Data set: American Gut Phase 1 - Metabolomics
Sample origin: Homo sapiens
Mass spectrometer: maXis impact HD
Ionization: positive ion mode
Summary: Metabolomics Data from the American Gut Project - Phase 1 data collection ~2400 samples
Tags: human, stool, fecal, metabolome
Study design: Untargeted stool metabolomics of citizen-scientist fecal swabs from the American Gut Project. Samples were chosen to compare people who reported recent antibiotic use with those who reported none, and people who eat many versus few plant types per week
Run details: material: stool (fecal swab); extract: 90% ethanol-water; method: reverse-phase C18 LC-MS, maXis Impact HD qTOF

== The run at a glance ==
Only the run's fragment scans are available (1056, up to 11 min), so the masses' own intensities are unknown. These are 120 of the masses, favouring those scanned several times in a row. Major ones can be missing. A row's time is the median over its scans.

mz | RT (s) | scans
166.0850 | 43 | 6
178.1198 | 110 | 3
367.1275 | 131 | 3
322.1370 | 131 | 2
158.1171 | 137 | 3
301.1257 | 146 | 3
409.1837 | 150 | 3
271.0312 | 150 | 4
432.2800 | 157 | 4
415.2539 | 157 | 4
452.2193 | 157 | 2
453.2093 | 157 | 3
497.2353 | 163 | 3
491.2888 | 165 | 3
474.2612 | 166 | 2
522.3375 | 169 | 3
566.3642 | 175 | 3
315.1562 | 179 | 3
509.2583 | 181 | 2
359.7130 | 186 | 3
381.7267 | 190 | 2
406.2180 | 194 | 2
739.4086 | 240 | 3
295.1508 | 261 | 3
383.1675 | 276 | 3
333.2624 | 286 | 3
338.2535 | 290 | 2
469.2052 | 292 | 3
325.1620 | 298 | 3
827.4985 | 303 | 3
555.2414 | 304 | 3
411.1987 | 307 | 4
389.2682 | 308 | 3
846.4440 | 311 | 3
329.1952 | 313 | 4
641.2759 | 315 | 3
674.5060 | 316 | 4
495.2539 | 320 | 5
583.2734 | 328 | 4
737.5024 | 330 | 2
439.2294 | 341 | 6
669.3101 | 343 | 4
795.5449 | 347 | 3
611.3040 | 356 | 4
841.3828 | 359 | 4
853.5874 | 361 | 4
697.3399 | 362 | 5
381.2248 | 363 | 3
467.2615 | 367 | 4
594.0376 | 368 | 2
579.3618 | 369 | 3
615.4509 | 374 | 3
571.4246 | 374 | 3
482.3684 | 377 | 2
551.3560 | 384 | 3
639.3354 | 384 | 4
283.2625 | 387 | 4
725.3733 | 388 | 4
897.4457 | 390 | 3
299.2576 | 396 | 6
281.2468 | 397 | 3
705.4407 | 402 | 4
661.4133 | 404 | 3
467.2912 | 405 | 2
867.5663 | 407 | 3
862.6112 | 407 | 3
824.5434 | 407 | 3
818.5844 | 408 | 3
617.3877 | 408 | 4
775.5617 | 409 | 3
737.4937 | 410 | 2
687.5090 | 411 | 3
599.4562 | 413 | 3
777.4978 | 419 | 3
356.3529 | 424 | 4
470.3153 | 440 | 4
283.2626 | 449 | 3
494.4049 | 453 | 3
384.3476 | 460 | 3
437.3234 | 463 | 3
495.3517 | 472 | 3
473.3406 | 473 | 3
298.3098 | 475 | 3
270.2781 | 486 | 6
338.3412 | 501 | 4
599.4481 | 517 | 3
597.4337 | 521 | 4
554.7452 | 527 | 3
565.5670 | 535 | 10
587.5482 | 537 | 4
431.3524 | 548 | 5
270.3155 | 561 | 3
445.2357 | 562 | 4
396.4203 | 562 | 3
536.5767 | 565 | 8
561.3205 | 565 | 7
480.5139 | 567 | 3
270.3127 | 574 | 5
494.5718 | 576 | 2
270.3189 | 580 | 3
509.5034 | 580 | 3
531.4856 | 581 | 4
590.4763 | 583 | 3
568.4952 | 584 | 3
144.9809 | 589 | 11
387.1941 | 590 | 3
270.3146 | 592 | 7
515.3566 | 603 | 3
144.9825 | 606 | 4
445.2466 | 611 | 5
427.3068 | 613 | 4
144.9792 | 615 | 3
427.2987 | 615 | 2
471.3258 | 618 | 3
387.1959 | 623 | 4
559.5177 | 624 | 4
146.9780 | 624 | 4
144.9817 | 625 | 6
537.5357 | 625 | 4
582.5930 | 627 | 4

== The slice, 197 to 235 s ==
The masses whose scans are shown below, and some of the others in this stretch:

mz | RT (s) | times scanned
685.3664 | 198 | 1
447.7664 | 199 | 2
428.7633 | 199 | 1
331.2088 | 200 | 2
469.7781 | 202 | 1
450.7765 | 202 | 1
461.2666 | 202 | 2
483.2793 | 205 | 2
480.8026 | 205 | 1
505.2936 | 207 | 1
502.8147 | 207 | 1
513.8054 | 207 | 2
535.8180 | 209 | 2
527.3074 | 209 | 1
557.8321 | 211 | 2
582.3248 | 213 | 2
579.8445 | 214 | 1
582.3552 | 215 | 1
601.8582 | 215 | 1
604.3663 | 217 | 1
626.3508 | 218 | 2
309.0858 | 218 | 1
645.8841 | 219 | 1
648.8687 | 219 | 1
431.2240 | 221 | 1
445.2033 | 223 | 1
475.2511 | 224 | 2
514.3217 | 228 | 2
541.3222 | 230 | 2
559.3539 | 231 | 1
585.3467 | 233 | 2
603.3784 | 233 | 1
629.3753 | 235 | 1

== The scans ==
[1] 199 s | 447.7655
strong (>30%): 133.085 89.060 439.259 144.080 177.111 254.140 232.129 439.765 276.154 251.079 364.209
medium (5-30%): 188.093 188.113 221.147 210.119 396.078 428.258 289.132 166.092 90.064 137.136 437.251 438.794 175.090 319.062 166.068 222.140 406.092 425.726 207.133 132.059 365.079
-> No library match. No formula scored well. Low-mass fragments fit 144.080 C10H10N+, 89.060 C4H9O2+.

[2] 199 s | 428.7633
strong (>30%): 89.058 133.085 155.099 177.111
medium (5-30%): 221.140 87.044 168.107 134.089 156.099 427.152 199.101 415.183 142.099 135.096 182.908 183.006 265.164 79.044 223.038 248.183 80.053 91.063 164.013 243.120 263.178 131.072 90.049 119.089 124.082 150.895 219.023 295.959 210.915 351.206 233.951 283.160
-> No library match. No formula scored well. Low-mass fragments fit 87.044 C4H7O2+.

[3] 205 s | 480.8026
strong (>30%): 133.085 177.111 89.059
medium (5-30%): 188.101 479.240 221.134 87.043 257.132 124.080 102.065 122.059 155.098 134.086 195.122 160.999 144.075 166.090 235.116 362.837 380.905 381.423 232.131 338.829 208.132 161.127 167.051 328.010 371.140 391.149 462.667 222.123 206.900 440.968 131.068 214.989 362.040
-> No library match. No formula scored well. Low-mass fragments fit 144.075 C5H10N3O2+, 102.065 C3H8N3O+, 89.059 C4H9O2+, 87.043 C4H7O2+.

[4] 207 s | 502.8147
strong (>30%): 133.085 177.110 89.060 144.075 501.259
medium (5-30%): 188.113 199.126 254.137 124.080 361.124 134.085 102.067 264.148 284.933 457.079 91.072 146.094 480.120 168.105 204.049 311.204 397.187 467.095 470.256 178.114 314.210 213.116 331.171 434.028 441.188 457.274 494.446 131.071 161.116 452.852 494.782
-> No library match. No formula scored well. Low-mass fragments fit 131.071 C6H11O3+, 89.060 C4H9O2+.

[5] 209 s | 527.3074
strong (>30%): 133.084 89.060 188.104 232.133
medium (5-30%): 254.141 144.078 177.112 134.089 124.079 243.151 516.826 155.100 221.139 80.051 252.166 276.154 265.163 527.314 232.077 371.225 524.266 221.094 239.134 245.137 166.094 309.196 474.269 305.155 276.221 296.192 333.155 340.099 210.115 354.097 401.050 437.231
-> Tentative composition C24H47O12+. This scan alone may not settle the call. Some main peaks are unassigned, so the spectrum may be mixed.

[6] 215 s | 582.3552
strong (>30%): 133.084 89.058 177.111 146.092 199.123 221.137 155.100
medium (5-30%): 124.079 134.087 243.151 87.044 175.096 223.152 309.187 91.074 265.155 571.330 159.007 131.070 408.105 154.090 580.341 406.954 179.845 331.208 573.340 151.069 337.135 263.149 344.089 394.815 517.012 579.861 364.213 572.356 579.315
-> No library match. No formula scored well. Low-mass fragments fit 146.092 C5H12N3O2+, 131.070 C6H11O3+, 91.074 C4H11O2+, 87.044 C4H7O2+.

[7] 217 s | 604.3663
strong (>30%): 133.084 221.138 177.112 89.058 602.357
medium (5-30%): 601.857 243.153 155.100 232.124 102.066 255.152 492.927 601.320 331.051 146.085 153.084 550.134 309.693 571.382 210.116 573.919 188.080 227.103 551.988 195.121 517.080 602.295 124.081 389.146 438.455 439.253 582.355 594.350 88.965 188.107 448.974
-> Tentative composition C30H54NO11+. This scan alone may not settle the call. Some main peaks are unassigned, so the spectrum may be mixed.

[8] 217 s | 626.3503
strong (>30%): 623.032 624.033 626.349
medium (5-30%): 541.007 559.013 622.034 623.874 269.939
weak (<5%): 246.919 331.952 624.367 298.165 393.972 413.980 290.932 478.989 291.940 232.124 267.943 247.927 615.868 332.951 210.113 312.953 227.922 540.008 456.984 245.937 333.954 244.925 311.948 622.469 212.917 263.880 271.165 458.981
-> Tentative composition C30H53NNaO11+. Another ion of the same compound would help confirm this. Some main peaks are unassigned, so the spectrum may be mixed.

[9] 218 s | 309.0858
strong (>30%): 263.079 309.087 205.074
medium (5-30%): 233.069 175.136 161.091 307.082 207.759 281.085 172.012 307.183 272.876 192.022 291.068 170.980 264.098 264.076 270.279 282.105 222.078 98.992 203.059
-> Tentative composition C17H13N2O4+. This scan alone may not settle the call.

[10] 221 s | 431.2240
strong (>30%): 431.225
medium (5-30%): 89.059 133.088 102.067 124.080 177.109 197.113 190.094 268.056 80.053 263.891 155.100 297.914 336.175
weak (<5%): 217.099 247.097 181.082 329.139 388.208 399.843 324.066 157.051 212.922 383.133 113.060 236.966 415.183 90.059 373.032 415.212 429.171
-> Tentative composition C19H36NaO9+. Another ion of the same compound would help confirm this.

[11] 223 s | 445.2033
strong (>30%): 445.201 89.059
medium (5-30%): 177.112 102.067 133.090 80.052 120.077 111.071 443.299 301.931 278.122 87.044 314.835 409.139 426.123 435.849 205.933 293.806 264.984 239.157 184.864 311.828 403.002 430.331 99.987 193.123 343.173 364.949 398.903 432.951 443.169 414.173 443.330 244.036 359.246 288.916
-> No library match. No formula scored well. Low-mass fragments fit 89.059 C4H9O2+, 87.044 C4H7O2+.

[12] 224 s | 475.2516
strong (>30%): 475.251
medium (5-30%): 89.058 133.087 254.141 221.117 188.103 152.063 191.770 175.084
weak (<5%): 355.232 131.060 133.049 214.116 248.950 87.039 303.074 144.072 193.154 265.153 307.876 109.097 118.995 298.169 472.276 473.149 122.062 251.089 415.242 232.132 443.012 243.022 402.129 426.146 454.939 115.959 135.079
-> Tentative composition C21H40NaO10+. Another ion of the same compound would help confirm this.

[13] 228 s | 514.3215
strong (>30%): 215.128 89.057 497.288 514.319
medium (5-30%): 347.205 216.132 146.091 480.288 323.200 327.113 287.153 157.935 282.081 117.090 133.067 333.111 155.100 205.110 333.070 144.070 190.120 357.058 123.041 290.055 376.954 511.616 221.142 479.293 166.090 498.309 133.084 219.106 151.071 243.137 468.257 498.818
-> Tentative composition C23H48NO11+. This scan alone may not settle the call.

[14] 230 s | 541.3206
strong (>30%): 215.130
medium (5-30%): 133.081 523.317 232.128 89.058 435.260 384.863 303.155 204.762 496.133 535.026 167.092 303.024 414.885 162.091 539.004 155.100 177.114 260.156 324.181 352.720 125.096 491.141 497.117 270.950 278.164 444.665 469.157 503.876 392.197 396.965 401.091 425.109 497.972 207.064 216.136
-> The ion is C25H49O12+. This scan alone may not settle the call.

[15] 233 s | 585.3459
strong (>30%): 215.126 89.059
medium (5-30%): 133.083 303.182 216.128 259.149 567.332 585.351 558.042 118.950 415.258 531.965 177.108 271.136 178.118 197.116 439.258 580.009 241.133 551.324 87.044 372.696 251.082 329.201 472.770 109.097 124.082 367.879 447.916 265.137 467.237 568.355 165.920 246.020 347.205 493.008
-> Tentative composition C27H53O13+. This scan alone may not settle the call.

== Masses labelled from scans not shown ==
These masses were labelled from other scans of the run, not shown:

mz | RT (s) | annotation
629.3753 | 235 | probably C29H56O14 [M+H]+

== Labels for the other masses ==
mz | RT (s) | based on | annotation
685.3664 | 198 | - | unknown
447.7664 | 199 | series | probably an ethoxylated polymer, in a series with steps of C2H4O
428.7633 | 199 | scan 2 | unknown
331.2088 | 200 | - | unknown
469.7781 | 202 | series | probably an ethoxylated polymer, in a series with steps of C2H4O
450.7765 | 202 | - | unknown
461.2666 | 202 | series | probably an ethoxylated polymer, in a series with steps of C2H4O
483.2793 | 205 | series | probably an ethoxylated polymer, in a series with steps of C2H4O
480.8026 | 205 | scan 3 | unknown
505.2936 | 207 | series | probably an ethoxylated polymer, in a series with steps of C2H4O
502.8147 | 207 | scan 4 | unknown
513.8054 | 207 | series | probably an ethoxylated polymer, in a series with steps of C2H4O
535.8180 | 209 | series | probably an ethoxylated polymer, in a series with steps of C2H4O
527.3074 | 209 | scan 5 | tentatively C24H47O12+ (the spectrum may be mixed), in a PEG-type series, so probably a contaminant
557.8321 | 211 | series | probably an ethoxylated polymer, in a series with steps of C2H4O
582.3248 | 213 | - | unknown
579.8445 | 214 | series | probably an ethoxylated polymer, in a series with steps of C2H4O
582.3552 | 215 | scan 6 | unknown
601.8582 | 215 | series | probably an ethoxylated polymer, in a series with steps of C2H4O
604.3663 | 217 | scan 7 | tentatively C30H54NO11+ (the spectrum may be mixed)
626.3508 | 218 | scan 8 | tentatively C30H53NNaO11+ (the spectrum may be mixed)
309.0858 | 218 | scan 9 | tentatively C17H13N2O4+
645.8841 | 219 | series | probably an ethoxylated polymer, in a series with steps of C2H4O
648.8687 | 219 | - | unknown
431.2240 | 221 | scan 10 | tentatively C19H36NaO9+
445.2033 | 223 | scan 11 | unknown
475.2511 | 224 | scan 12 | tentatively C21H40NaO10+
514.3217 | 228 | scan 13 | tentatively C23H48NO11+
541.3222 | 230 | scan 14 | probably C25H49O12+
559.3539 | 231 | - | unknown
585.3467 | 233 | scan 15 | tentatively C27H53O13+
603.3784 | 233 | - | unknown